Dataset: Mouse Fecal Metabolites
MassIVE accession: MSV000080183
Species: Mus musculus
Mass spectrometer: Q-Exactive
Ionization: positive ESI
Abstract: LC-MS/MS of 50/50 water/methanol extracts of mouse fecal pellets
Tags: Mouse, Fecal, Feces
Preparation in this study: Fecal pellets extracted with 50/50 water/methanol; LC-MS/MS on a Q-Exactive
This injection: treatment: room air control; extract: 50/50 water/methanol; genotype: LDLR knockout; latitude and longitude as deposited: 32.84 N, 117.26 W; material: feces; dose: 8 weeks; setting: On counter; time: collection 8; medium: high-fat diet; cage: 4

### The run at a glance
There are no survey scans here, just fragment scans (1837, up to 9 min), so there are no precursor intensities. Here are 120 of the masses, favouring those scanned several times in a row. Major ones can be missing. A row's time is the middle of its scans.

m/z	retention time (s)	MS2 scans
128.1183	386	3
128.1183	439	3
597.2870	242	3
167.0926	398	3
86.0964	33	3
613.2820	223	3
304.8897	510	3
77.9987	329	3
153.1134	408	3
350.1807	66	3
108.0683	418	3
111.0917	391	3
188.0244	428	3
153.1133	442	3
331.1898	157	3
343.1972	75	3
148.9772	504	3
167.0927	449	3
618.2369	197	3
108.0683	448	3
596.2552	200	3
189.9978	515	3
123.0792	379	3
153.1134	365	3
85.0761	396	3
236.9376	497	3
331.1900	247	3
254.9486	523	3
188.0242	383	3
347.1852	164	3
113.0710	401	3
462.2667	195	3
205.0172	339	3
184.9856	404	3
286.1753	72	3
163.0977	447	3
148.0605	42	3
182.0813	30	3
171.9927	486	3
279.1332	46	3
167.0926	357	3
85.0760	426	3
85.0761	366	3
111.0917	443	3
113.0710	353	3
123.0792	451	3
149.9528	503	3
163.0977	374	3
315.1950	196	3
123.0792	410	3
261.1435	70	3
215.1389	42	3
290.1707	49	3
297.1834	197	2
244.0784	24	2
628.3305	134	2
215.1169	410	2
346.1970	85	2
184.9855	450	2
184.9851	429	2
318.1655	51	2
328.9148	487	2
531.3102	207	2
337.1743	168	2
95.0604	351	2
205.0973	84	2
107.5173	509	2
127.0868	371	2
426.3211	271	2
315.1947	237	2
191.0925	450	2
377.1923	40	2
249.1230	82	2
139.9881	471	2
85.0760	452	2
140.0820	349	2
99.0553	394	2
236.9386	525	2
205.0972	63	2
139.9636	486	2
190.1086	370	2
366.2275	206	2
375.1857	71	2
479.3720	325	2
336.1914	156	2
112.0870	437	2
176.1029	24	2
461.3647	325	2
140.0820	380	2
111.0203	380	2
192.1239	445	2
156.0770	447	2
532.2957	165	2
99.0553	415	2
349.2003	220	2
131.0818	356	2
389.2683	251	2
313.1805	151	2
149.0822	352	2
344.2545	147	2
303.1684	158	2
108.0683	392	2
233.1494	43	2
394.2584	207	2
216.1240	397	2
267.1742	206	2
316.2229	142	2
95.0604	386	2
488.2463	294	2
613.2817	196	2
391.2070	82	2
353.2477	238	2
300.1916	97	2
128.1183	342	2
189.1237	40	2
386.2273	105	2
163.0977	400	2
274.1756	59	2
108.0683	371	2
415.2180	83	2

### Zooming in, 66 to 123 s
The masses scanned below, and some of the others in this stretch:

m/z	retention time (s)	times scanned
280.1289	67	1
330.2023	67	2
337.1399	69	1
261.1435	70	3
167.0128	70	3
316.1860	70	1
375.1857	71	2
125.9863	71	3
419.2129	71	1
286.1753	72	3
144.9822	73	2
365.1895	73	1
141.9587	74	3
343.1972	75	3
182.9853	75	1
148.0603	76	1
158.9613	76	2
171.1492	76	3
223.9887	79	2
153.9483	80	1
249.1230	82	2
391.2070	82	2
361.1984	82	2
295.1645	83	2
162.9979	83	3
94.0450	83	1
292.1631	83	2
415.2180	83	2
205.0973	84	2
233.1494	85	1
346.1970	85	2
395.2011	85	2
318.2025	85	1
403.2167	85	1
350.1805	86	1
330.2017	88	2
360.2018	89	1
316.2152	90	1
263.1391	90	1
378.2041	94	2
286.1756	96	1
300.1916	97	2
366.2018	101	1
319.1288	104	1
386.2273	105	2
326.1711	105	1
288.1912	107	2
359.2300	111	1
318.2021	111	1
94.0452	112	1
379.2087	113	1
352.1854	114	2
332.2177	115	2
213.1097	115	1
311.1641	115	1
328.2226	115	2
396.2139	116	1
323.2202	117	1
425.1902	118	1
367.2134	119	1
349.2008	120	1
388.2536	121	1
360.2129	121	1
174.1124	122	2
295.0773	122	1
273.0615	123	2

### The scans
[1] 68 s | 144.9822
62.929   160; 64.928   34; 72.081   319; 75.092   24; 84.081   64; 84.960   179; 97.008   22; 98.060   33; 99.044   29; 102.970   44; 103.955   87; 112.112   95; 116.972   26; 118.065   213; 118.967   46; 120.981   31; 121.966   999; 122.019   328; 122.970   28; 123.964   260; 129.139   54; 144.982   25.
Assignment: Likely inorganic or metal-containing ion. This scan alone may not settle the call.

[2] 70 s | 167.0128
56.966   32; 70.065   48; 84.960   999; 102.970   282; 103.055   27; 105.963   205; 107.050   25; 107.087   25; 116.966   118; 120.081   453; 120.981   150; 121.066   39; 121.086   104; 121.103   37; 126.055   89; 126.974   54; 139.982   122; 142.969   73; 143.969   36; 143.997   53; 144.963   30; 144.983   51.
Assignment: Likely inorganic or metal-containing ion.

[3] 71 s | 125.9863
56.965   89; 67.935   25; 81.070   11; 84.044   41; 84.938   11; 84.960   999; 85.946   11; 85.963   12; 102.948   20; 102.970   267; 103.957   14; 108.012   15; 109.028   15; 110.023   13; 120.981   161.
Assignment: Likely calcium adduct ion: CaC3H4NO2+.

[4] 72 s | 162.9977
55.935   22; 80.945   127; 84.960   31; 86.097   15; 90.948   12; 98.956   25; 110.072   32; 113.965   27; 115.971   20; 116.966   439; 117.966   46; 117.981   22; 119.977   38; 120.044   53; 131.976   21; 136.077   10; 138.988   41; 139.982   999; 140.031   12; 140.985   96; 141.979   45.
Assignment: Likely inorganic or metal-containing ion.

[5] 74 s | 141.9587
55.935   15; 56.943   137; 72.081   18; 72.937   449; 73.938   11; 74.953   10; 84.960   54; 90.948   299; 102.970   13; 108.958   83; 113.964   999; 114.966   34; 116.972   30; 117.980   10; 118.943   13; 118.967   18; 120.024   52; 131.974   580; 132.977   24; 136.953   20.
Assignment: Likely inorganic or metal-containing ion.

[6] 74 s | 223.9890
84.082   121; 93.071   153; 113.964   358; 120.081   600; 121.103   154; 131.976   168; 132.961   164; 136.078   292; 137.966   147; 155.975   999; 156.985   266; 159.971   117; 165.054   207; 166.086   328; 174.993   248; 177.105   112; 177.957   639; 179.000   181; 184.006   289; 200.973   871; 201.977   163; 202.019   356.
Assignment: Likely inorganic or metal-containing ion.

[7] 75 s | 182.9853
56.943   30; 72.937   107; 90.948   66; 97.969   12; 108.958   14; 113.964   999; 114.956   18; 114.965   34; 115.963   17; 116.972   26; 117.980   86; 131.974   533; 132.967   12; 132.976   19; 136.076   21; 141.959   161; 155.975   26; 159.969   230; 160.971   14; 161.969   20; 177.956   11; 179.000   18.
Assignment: Likely inorganic or metal-containing ion.

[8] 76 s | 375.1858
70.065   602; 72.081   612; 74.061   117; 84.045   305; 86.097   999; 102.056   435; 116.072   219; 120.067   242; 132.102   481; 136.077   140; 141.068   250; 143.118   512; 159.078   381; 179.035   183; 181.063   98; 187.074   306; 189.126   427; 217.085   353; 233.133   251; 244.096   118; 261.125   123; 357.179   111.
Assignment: Likely formula C15H26N4O7 ([M+H]+, ion C15H27N4O7+). Likely class: Polypeptides.
Annotated peaks:
  70.065 C4H8N+
  72.081 C4H10N+
  74.061 C3H8NO+
  84.045 C4H6NO+
  86.097 C5H12N+
  132.102 C6H14NO2+
  143.118 C7H15N2O+
  159.078 C9H9N3+•
  217.085 C13H13O3+
  244.096 C14H14NO3+

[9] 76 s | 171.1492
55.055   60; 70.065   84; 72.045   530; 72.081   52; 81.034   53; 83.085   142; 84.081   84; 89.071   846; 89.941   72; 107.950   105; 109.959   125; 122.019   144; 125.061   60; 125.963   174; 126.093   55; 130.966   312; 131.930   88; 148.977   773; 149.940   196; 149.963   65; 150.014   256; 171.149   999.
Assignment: [M+H]+ of C9H18N2O; a weak lead is 3-Cyclohexyl-1,1-dimethylurea, CN(C)C(=O)NC1CCCCC1 or something close to it.

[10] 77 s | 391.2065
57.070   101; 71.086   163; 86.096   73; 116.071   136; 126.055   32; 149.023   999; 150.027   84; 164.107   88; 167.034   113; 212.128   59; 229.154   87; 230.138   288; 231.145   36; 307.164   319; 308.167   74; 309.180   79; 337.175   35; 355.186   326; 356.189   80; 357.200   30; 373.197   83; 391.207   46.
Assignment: Likely formula C17H30N2O8 ([M+H]+, ion C17H31N2O8+). This scan alone may not settle the call.
Annotated peaks:
  57.070 C4H9+
  71.086 C5H11+
  86.096 C5H12N+
  116.071 C5H10NO2+
  149.023 C8H5O3+
  164.107 C10H14NO+
  167.034 C8H7O4+
  212.128 C11H18NO3+
  229.154 C11H21N2O3+
  230.138 C11H20NO4+
  307.164 C16H23N2O4+
  309.180 C16H25N2O4+
  355.186 C17H27N2O6+ (2 H2O lost)
  373.197 C17H29N2O7+ (H2O lost)
  391.207 precursor

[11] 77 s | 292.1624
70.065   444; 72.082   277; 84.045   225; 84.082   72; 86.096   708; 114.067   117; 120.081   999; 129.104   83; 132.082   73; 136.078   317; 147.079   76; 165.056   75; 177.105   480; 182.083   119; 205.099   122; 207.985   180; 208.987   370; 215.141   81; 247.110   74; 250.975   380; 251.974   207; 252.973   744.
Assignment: Tentative composition C13H23N3NaO3+. This ion alone may not settle the call.

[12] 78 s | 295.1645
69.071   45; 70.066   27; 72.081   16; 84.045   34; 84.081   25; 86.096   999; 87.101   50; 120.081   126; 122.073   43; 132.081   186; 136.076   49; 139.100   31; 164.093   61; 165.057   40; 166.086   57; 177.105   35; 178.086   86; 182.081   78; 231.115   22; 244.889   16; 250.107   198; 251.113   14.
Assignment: Likely formula C15H22N2O4 ([M+H]+, ion C15H23N2O4+). Likely class: Carboxylic acids and derivatives.
Annotated peaks:
  69.071 C5H9+
  86.096 C5H12N+
  120.081 C8H10N+
  132.081 C9H10N+
  136.076 C8H10NO+
  166.086 C9H12NO2+
  178.086 C10H12NO2+
  182.081 C9H12NO3+
  250.107 C13H16NO4+ (C2H7N lost)
Ranked candidates for C15H22N2O4 [M+H]+:
  Ile-Tyr, CCC(C)C(N)C(=O)NC(Cc1ccc(O)cc1)C(=O)O (0.27)
  H-Leu-Tyr-OH, CC(C)CC(N)C(=O)NC(Cc1ccc(O)cc1)C(=O)O (0.11)
  other (0.62)

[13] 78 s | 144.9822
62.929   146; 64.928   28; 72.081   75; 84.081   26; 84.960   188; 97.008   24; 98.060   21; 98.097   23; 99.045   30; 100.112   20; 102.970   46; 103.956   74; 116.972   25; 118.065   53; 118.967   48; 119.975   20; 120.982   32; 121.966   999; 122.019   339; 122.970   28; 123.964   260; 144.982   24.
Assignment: Likely inorganic or metal-containing ion.

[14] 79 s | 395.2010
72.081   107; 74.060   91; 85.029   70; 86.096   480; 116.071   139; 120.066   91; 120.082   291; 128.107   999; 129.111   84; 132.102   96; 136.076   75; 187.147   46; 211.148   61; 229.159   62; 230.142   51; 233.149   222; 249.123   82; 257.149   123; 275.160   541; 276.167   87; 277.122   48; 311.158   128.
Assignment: Tentative composition C16H31N2O9+.
Annotated peaks:
  72.081 C4H10N+
  74.060 C3H8NO+
  85.029 C4H5O2+
  86.096 C5H12N+
  116.071 C5H10NO2+
  120.066 C4H10NO3+
  128.107 C7H14NO+
  132.102 C6H14NO2+
  136.076 C8H10NO+
  187.147 C14H19+
  233.149 C10H21N2O4+
  249.123 C13H17N2O3+
  257.149 C12H21N2O4+
  275.160 C12H23N2O5+
  311.158 C15H23N2O5+

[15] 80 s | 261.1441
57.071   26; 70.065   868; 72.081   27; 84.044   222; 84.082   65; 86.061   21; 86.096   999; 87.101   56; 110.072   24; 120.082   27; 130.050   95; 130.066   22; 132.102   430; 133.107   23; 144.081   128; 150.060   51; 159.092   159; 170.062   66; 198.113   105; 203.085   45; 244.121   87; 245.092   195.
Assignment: [M+H]+ of C11H20N2O5; a weak lead is gamma-Glutamylleucine, CC(C)CC(NC(=O)CCC(N)C(=O)O)C(=O)O or something close to it. Likely class: Carboxylic acids and derivatives.
Annotated peaks:
  70.065 C4H8N+
  84.044 C4H6NO+
  84.082 C5H10N+
  86.096 C5H12N+
  130.050 C5H8NO3+
  132.102 C6H14NO2+
  144.081 C10H10N+
  159.092 C10H11N2+
  198.113 C10H16NO3+ (CH5NO2 lost)
Ranked candidates for C11H20N2O5 [M+H]+:
  gamma-Glutamylleucine, CC(C)CC(NC(=O)CCC(N)C(=O)O)C(=O)O (0.10)
  gamma-Glu-Ile, CCC(C)C(NC(=O)CCC(N)C(=O)O)C(=O)O (0.08)
  other (0.82)

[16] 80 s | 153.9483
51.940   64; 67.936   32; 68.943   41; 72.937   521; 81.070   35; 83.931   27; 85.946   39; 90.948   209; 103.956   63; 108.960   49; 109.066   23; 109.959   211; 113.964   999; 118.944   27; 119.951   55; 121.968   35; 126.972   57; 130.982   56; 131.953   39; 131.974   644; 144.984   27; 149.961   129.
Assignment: Likely inorganic or metal-containing ion.

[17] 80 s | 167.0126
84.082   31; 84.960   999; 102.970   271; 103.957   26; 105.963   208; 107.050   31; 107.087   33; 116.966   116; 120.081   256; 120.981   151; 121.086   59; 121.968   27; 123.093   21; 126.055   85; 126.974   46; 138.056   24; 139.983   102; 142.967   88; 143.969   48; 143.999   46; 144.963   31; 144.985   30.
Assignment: Likely inorganic or metal-containing ion.

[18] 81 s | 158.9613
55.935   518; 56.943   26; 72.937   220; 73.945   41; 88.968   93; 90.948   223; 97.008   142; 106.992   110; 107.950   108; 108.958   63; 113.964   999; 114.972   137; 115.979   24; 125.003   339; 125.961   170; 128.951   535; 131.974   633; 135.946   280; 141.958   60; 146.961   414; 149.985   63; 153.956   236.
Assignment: Likely salt cluster ion.

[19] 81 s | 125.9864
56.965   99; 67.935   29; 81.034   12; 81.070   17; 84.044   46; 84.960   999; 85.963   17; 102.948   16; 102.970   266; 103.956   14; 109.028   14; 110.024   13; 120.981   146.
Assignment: Likely calcium adduct ion: CaC3H4NO2+.

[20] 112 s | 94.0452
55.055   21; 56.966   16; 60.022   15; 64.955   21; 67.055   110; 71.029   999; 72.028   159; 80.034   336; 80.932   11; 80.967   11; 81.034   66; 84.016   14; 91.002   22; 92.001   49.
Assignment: No formula scored well. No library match.

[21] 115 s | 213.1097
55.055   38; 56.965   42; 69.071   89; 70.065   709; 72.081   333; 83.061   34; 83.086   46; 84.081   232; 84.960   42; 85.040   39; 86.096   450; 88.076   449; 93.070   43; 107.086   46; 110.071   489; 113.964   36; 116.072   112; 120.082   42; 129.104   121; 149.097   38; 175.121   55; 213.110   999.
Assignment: By mass alone: 88.076 C4H10NO+, 84.081 C5H10N+, 83.086 C6H11+, 72.081 C4H10N+, 70.065 C4H8N+, 69.071 C5H9+, 55.055 C4H7+. Possible markers: 84.081 (lysine or pipecolate immonium), 70.065 (proline immonium). No formula scored well. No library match.

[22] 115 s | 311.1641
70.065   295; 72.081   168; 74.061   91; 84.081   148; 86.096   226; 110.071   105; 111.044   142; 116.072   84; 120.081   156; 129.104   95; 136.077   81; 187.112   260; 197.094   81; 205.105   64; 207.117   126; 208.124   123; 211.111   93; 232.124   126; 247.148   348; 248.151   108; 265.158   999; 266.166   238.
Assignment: Losses from the precursor: CH2O2 to 265.158, CH2O2 + H2O to 247.148. By mass alone: 120.081 C8H10N+, 86.096 C5H12N+, 84.081 C5H10N+, 74.061 C3H8NO+, 72.081 C4H10N+, 70.065 C4H8N+. Possible markers: 120.081 (phenylalanine immonium), 86.096 (leucine or isoleucine immonium), 70.065 (proline immonium). No formula scored well. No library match.

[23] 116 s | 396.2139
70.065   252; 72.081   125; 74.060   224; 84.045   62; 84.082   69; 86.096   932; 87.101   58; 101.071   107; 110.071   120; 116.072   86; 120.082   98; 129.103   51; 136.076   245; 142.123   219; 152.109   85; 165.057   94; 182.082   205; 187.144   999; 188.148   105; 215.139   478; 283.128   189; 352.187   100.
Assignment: Likely formula C19H29N3O6 ([M+H]+, ion C19H30N3O6+).
Annotated peaks:
  70.065 C4H8N+
  72.081 C4H10N+
  74.060 C3H8NO+
  84.045 C4H6NO+
  84.082 C5H10N+
  86.096 C5H12N+
  101.071 C4H9N2O+
  110.071 C5H8N3+
  136.076 C8H10NO+
  142.123 C8H16NO+
  182.082 C9H12NO3+
  187.144 C9H19N2O2+
  215.139 C10H19N2O3+
  283.128 C13H19N2O5+
  352.187 C17H26N3O5+ (C2H4O lost)
Ranked candidates for C19H29N3O6 [M+H]+:
  Thr-Leu-Tyr, CC(C)CC(NC(=O)C(N)C(C)O)C(=O)NC(Cc1ccc(O)cc1)C(=O)O (0.27)
  Thr-Ile-Tyr, CCC(C)C(NC(=O)C(N)C(C)O)C(=O)NC(Cc1ccc(O)cc1)C(=O)O (0.11)
  other (0.62)

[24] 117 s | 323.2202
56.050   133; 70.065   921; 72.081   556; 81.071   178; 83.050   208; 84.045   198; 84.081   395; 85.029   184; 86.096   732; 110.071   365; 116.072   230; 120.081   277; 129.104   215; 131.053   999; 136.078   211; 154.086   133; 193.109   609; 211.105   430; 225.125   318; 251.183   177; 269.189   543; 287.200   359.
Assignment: Losses from the precursor: 2 H2O to 287.200, 3 H2O to 269.189. By mass alone: 120.081 C8H10N+, 86.096 C5H12N+, 85.029 C4H5O2+, 84.081 C5H10N+, 84.045 C4H6NO+, 83.050 C5H7O+, 81.071 C6H9+, 72.081 C4H10N+, 70.065 C4H8N+, 56.050 C3H6N+. Possible markers: 120.081 (phenylalanine immonium), 86.096 (leucine or isoleucine immonium), 84.081 (lysine or pipecolate immonium). No formula scored well. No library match.

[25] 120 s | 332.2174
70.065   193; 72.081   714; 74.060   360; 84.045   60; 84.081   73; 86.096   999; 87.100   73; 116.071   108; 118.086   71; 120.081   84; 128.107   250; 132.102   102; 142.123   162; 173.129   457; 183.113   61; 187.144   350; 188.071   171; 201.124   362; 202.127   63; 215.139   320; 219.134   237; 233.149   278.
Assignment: Likely formula C15H29N3O5 ([M+H]+, ion C15H30N3O5+). Likely class: Polypeptides.
Annotated peaks:
  70.065 C4H8N+
  72.081 C4H10N+
  74.060 C3H8NO+
  84.045 C4H6NO+
  84.081 C5H10N+
  86.096 C5H12N+
  116.071 C5H10NO2+
  118.086 C5H12NO2+
  120.081 C8H10N+
  128.107 C7H14NO+
  132.102 C6H14NO2+
  142.123 C8H16NO+
  173.129 C8H17N2O2+
  183.113 C9H15N2O2+
  187.144 C9H19N2O2+
  201.124 C9H17N2O3+
  215.139 C10H19N2O3+
  219.134 C9H19N2O4+
  233.149 C10H21N2O4+ (C5H9NO lost)
Ranked candidates for C15H29N3O5 [M+H]+:
  Leu-Thr-Val, CC(C)CC(N)C(=O)NC(C(=O)NC(C(=O)O)C(C)C)C(C)O (0.07)
  Val-Thr-Leu, CC(C)CC(NC(=O)C(NC(=O)C(N)C(C)C)C(C)O)C(=O)O (0.07)
  other (0.86)

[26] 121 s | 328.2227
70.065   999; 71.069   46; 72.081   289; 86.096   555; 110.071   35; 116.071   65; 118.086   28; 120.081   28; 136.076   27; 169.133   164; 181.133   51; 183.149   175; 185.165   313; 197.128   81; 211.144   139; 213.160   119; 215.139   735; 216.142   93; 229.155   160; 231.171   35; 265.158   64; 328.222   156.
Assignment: Likely formula C16H29N3O4 ([M+H]+, ion C16H30N3O4+).
Annotated peaks:
  70.065 C4H8N+
  72.081 C4H10N+
  86.096 C5H12N+
  116.071 C5H10NO2+
  169.133 C9H17N2O+
  181.133 C10H17N2O+
  183.149 C10H19N2O+
  185.165 C10H21N2O+
  197.128 C10H17N2O2+
  211.144 C11H19N2O2+
  213.160 C11H21N2O2+
  215.139 C10H19N2O3+
  229.155 C11H21N2O3+ (C5H9NO lost)
  328.222 precursor
Ranked candidates for C16H29N3O4 [M+H]+:
  Ile-Pro-Val, CCC(C)C(N)C(=O)N1CCCC1C(=O)NC(C(=O)O)C(C)C (0.28)
  Leu-Pro-Val, CC(C)CC(N)C(=O)N1CCCC1C(=O)NC(C(=O)O)C(C)C (0.10)
  CCC(C)C(NC(=O)C1CCCN1C(=O)C(N)C(C)C)C(=O)O (0.03)
  other (0.59)

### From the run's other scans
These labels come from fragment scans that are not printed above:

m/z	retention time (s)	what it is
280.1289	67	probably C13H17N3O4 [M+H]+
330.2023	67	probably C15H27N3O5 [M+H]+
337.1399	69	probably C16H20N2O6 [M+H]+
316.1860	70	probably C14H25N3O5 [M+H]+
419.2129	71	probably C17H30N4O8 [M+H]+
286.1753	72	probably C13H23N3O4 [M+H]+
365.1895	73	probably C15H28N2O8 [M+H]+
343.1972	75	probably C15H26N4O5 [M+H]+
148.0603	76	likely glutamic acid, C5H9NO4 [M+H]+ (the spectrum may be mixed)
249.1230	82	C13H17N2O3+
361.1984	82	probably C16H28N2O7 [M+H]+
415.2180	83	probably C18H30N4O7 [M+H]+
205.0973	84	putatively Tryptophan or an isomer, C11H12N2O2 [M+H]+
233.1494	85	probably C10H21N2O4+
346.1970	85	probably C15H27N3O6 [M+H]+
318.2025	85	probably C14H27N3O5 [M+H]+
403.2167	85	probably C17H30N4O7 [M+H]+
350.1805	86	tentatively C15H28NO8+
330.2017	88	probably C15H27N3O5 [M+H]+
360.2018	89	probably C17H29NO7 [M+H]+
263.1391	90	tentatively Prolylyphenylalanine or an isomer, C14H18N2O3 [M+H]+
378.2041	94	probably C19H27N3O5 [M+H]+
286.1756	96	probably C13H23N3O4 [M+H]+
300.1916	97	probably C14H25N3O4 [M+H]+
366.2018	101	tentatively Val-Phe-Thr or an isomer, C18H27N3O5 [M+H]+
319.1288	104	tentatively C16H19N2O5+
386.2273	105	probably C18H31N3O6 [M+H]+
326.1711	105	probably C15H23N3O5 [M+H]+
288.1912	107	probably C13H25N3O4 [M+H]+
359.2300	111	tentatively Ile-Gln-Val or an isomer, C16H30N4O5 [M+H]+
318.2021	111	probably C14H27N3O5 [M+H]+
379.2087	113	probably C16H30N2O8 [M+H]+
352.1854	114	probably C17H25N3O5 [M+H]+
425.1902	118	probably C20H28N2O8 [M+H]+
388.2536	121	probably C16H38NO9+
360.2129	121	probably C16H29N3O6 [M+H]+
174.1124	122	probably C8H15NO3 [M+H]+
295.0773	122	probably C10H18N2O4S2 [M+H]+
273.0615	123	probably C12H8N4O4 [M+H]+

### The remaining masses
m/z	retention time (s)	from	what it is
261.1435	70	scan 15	tentatively gamma-Glutamylleucine or an isomer, C11H20N2O5 [M+H]+
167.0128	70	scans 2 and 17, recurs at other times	probably an inorganic or metal-containing ion (perhaps background, or a peak's tail)
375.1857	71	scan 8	probably C15H26N4O7 [M+H]+
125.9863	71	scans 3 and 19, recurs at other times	probably a calcium adduct ion (perhaps background, or a peak's tail)
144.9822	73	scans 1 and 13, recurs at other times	probably an inorganic or metal-containing ion (perhaps background, or a peak's tail)
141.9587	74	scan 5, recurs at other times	probably an inorganic or metal-containing ion (perhaps background, or a peak's tail)
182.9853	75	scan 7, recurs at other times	probably an inorganic or metal-containing ion (perhaps background, or a peak's tail)
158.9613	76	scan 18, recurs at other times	probably a salt cluster ion (perhaps background, or a peak's tail)
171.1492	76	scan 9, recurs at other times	tentatively 3-Cyclohexyl-1,1-dimethylurea or an isomer, C9H18N2O [M+H]+ (perhaps background, or a peak's tail)
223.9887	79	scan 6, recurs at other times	probably an inorganic or metal-containing ion (perhaps background, or a peak's tail)
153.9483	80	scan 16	probably an inorganic or metal-containing ion
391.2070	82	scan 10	probably C17H30N2O8 [M+H]+
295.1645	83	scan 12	probably C15H22N2O4 [M+H]+
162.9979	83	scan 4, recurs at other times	probably an inorganic or metal-containing ion (perhaps background, or a peak's tail)
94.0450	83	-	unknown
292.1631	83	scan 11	tentatively C13H23N3NaO3+
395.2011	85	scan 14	tentatively C16H31N2O9+
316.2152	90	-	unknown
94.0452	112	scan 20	unknown
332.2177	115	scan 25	probably C15H29N3O5 [M+H]+
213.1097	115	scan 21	unknown
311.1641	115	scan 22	unknown
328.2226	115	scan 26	probably C16H29N3O4 [M+H]+
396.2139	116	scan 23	probably C19H29N3O6 [M+H]+
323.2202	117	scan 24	unknown
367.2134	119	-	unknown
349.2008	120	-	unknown